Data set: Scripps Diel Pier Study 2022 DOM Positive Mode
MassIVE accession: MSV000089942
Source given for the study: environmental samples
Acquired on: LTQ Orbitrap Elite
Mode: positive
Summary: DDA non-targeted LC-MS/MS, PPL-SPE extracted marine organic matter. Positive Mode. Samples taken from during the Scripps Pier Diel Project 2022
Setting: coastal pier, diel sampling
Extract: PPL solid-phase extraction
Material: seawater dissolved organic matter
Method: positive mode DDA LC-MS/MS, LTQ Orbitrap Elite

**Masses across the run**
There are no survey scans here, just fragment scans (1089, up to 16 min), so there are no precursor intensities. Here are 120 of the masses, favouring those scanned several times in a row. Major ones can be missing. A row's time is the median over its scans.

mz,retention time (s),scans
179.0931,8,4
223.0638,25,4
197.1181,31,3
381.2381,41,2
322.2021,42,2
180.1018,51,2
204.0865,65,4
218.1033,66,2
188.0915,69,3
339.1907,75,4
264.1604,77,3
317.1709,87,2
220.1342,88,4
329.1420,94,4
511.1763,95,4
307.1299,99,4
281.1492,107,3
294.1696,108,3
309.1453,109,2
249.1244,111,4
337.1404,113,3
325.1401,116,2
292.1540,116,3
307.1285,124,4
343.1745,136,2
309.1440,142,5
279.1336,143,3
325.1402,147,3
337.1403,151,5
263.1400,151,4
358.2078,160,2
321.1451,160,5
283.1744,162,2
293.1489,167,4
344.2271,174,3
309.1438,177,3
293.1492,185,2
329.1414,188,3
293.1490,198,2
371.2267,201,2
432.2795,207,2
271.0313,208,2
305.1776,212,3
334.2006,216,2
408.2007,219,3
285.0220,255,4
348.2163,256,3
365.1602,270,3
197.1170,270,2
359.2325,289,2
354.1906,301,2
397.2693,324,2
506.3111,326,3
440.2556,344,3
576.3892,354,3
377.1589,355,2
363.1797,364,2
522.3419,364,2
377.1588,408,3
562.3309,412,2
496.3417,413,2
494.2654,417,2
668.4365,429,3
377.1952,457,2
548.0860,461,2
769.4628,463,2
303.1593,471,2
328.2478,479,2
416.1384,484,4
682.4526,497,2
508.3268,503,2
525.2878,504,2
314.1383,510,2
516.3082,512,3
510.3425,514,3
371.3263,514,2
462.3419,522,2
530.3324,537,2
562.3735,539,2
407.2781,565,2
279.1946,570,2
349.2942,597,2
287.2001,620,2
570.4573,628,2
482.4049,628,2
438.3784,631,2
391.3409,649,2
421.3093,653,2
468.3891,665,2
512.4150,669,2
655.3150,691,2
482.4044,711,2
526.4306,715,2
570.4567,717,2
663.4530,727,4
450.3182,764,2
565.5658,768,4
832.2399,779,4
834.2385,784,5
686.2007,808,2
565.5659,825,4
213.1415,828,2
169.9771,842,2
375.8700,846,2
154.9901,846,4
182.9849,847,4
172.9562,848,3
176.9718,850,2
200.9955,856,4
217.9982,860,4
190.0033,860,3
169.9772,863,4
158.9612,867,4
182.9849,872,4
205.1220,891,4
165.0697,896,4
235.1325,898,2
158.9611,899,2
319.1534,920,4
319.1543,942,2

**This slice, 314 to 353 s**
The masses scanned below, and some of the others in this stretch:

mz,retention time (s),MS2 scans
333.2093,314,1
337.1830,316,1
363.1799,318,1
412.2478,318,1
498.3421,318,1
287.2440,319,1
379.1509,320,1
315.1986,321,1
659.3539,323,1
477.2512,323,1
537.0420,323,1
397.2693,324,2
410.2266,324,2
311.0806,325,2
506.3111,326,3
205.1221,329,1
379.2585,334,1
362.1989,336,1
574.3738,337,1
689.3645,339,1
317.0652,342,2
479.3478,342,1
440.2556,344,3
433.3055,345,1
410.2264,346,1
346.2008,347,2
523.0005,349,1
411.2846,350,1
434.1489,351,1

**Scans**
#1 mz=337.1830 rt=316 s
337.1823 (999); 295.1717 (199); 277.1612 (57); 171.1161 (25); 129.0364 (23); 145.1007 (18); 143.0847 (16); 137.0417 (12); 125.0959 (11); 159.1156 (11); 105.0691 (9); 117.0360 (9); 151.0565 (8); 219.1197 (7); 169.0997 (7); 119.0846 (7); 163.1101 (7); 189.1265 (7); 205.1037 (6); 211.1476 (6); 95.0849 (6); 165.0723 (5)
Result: Ion formula probably C19H29O3S+.
Peak assignments: 105.0691 = C8H9+ | 117.0360 = C5H9OS+ | 125.0959 = C8H13O+ | 129.0364 = C6H9OS+ | 137.0417 = C8H9S+ | 143.0847 = C11H11+ | 145.1007 = C11H13+ | 151.0565 = C9H11S+ | 159.1156 = C12H15+ | 171.1161 = C13H15+ | 277.1612 = C17H25OS+ loss of C2H4O2 | 295.1717 = C17H27O2S+ loss of C2H2O | 337.1823 = C19H29O3S+ precursor

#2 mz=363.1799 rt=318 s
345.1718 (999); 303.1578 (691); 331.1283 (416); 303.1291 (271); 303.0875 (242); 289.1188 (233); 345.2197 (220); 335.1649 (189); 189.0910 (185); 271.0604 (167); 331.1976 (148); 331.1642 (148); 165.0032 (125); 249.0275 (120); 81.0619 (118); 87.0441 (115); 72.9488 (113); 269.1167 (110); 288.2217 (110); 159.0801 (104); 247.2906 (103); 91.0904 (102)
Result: Ion formula probably C20H27O6+.

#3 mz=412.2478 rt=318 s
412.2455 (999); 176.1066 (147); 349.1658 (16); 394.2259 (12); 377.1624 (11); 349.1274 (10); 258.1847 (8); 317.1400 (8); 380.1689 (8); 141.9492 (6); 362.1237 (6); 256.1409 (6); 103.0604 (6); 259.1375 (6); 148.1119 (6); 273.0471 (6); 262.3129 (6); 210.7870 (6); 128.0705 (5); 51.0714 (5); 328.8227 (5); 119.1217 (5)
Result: C25H34NO4+; most likely C25H33NO4 as [M+H]+. No structure assigned.
Peak assignments: 148.1119 = C10H14N+ | 176.1066 = C11H14NO+ | 258.1847 = C17H24NO+ | 412.2455 = C25H34NO4+ precursor

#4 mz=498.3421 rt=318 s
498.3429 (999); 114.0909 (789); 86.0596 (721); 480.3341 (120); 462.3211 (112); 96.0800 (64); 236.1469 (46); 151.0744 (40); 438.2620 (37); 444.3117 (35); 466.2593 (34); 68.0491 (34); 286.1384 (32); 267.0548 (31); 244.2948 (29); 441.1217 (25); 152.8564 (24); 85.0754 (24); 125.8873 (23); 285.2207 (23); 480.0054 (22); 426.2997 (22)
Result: Small ions: 114.0909 C6H12NO+, 96.0800 C6H10N+, 86.0596 C4H8NO+.

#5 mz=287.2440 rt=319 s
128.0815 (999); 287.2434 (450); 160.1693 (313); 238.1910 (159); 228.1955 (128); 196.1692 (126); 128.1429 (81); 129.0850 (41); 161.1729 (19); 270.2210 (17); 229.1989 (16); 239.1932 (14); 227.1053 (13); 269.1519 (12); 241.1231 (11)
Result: C14H31N4O2+; most likely C14H30N4O2 as [M+H]+. No structure assigned.
Peak assignments: 128.0815 = C5H10N3O+ | 128.1429 = C8H18N+ | 160.1693 = C9H22NO+ | 196.1692 = C12H22NO+ loss of C2H9N3O | 228.1955 = C13H26NO2+ loss of CH5N3 | 238.1910 = C13H24N3O+ | 287.2434 = C14H31N4O2+ precursor

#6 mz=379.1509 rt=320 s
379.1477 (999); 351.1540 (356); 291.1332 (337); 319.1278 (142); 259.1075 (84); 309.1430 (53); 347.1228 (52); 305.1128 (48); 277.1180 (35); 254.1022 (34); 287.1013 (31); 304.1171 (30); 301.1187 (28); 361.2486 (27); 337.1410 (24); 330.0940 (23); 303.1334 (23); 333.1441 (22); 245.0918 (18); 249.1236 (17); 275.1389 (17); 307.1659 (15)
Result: Ion formula probably C18H23N2O7+.
Peak assignments: 245.0918 = C13H13N2O3+ | 259.1075 = C14H15N2O3+ | 277.1180 = C14H17N2O4+ | 287.1013 = C15H15N2O4+ loss of C3H8O3 | 291.1332 = C15H19N2O4+ loss of C3H4O3 | 303.1334 = C16H19N2O4+ loss of C2H4O3 | 304.1171 = C16H18NO5+ loss of C2H5NO2 | 305.1128 = C15H17N2O5+ loss of C3H6O2 | 309.1430 = C15H21N2O5+ loss of C3H2O2 | 319.1278 = C16H19N2O5+ loss of C2H4O2 | 347.1228 = C17H19N2O6+ loss of CH4O | 351.1540 = C17H23N2O6+ loss of CO | 379.1477 = C18H23N2O7+ precursor

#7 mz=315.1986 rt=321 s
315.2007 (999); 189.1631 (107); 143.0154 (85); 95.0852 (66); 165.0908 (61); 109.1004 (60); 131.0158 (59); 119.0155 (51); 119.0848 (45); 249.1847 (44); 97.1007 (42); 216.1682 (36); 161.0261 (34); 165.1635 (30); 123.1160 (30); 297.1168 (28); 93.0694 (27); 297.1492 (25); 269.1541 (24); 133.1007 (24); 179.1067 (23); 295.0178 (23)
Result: Candidate ion formulas, none certain: C17H31O3S+, score 0.89. Assuming C17H31O3S+: assigned product ions: 249.1847 C16H25O2+, 189.1631 C14H21+, 179.1067 C11H15O2+, 165.1635 C12H21+, 165.0908 C10H13O2+, 161.0261 C6H9O3S+, 143.0154 C6H7O2S+, 133.1007 C10H13+, 131.0158 C5H7O2S+, 123.1160 C9H15+, 119.0848 C9H11+, 119.0155 C4H7O2S+, 109.1004 C8H13+, 97.1007 C7H13+, 95.0852 C7H11+, 93.0694 C7H9+.

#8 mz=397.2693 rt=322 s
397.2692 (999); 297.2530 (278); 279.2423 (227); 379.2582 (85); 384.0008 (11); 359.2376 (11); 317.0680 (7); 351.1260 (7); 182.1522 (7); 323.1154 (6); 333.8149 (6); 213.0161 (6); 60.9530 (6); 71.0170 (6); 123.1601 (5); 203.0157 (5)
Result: Ion formula probably C21H37N2O5+.
Peak assignments: 279.2423 = C17H31N2O+ | 297.2530 = C17H33N2O2+ | 379.2582 = C21H35N2O4+ loss of H2O | 397.2692 = C21H37N2O5+ precursor

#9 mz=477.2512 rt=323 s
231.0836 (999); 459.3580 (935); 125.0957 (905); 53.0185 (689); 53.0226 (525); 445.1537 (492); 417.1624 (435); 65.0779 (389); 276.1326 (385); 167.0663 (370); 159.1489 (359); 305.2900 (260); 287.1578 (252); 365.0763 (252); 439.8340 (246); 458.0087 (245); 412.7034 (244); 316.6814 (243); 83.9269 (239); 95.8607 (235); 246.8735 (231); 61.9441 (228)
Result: Small ions: 159.1489 C8H19N2O+, 125.0957 C8H13O+.

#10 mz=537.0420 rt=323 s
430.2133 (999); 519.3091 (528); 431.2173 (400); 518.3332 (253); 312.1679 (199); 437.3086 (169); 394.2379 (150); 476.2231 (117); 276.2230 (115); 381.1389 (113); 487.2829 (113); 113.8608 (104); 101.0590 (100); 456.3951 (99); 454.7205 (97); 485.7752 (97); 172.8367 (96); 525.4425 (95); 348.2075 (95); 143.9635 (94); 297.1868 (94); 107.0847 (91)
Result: Ion formula probably C27H14NaO11+.

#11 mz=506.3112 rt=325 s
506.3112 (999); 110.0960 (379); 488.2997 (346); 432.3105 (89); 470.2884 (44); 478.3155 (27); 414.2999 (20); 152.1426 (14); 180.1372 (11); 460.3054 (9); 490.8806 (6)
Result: Ion formula probably C28H44NO7+.
Peak assignments: 110.0960 = C7H12N+ | 470.2884 = C28H40NO5+ loss of 2 H2O | 478.3155 = C27H44NO6+ loss of CO | 488.2997 = C28H42NO6+ loss of H2O | 506.3112 = C28H44NO7+ precursor

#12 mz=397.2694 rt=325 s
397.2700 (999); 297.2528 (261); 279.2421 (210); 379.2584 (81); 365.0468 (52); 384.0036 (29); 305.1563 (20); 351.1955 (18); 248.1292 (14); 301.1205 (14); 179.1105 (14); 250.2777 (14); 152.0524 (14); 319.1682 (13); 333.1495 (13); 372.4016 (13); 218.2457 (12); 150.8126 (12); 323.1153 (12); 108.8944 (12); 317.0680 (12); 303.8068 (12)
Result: Ion formula probably C21H37N2O5+. This scan alone may not settle the call.
Peak assignments: 279.2421 = C17H31N2O+ | 297.2528 = C17H33N2O2+ | 379.2584 = C21H35N2O4+ loss of H2O | 397.2700 = C21H37N2O5+ precursor

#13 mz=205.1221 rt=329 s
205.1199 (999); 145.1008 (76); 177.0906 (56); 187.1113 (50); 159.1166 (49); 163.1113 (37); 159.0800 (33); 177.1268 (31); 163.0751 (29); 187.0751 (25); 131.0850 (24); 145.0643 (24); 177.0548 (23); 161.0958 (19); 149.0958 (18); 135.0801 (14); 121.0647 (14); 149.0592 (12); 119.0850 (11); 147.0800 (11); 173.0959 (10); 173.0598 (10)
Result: Ion formula C13H17O2+; adduct and structure open.
Peak assignments: 119.0850 = C9H11+ loss of C4H6O2 | 121.0647 = C8H9O+ loss of C5H8O | 131.0850 = C10H11+ loss of C3H6O2 | 135.0801 = C9H11O+ loss of C4H6O | 145.0643 = C10H9O+ loss of C3H8O | 145.1008 = C11H13+ loss of C2H4O2 | 147.0800 = C10H11O+ loss of C3H6O | 149.0592 = C9H9O2+ loss of C4H8 | 149.0958 = C10H13O+ loss of C3H4O | 159.0800 = C11H11O+ loss of C2H6O | 159.1166 = C12H15+ loss of CH2O2 | 161.0958 = C11H13O+ loss of C2H4O | 163.0751 = C10H11O2+ loss of C3H6 | 163.1113 = C11H15O+ loss of C2H2O | 173.0959 = C12H13O+ loss of CH4O | 177.0906 = C11H13O2+ loss of C2H4 | 177.1268 = C12H17O+ loss of CO | 187.1113 = C13H15O+ loss of H2O | 205.1199 = C13H17O2+ precursor

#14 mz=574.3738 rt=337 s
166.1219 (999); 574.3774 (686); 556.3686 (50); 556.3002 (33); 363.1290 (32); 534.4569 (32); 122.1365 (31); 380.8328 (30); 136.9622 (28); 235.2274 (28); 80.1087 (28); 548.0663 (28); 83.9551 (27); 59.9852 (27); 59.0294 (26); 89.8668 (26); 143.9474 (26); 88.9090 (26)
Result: Small ions: 166.1219 C10H16NO+. Candidate ion formulas, none certain: C33H52NO7+, score 0.09.

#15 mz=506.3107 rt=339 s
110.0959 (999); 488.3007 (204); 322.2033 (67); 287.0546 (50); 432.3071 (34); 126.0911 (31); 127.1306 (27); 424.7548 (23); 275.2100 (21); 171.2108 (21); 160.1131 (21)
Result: Ion formula probably C28H44NO7+.
Peak assignments: 110.0959 = C7H12N+

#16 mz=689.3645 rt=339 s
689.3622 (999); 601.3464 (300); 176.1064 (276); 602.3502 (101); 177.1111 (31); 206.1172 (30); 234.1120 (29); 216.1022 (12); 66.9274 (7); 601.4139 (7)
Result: Candidate ion formulas, none certain: C36H53N2O11+, score 0.08.

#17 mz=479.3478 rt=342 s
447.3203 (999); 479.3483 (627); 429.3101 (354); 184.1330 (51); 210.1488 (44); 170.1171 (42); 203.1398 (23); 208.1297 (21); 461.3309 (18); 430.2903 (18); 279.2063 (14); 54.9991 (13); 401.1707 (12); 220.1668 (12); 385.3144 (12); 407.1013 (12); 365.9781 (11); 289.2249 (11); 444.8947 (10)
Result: C27H47N2O5+; most likely C27H46N2O5 as [M+H]+. No structure assigned.
Peak assignments: 170.1171 = C9H16NO2+ | 184.1330 = C10H18NO2+ | 210.1488 = C12H20NO2+ | 429.3101 = C26H41N2O3+ | 447.3203 = C26H43N2O4+ loss of CH4O | 479.3483 = C27H47N2O5+ precursor

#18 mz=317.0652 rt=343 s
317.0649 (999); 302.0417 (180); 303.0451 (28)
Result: Ion formula C16H13O7+; adduct and structure open.
Peak assignments: 302.0417 = C15H10O7+• | 317.0649 = C16H13O7+ precursor

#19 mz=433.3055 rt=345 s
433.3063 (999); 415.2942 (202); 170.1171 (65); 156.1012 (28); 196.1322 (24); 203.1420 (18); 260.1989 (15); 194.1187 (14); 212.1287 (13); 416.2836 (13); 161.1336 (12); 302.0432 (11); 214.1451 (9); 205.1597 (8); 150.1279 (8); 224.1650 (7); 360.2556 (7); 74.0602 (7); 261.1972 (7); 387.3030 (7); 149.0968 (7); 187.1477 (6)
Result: C25H41N2O4+; most likely C25H40N2O4 as [M+H]+. No structure assigned.
Peak assignments: 156.1012 = C8H14NO2+ | 170.1171 = C9H16NO2+ | 196.1322 = C11H18NO2+ | 203.1420 = C14H19O+ | 260.1989 = C17H26NO+ | 415.2942 = C25H39N2O3+ loss of H2O | 433.3063 = C25H41N2O4+ precursor

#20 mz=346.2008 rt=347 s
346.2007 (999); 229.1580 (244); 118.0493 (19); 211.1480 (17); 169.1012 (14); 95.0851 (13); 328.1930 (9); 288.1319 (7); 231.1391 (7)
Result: Ion formula C20H28NO4+; adduct and structure open.
Peak assignments: 95.0851 = C7H11+ | 118.0493 = C4H8NO3+ | 169.1012 = C13H13+ | 211.1480 = C16H19+ | 229.1580 = C16H21O+ | 346.2007 = C20H28NO4+ precursor

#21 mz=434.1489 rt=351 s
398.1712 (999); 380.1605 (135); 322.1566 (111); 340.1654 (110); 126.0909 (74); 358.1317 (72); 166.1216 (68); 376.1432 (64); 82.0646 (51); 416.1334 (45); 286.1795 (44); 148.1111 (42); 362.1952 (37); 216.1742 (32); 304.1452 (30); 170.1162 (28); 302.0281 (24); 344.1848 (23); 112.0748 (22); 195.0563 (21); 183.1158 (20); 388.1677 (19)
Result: Losses from the precursor: HCl to 398.1712. Small ions: 166.1216 C10H16NO+, 126.0909 C7H12NO+, 82.0646 C5H8N+.

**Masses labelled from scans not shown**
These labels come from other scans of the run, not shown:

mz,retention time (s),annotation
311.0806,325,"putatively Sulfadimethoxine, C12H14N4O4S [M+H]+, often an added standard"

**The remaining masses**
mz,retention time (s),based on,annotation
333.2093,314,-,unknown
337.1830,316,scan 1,tentatively C19H29O3S+
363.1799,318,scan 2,tentatively C20H27O6+
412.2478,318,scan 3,probably C25H33NO4 [M+H]+
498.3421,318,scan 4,unknown
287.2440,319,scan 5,probably C14H30N4O2 [M+H]+
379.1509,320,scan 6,tentatively C18H23N2O7+
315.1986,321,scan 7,unknown
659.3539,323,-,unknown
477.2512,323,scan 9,unknown
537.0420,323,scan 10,tentatively C27H14NaO11+
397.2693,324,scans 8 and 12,tentatively C21H37N2O5+
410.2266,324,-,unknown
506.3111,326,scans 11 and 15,tentatively C28H44NO7+
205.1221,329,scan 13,C13H17O2+
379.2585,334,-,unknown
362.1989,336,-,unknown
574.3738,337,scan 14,unknown
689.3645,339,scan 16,unknown
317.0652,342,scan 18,C16H13O7+
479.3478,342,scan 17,probably C27H46N2O5 [M+H]+
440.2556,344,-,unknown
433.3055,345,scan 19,probably C25H40N2O4 [M+H]+
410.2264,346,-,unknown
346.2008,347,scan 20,C20H28NO4+
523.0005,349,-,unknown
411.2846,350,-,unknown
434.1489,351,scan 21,unknown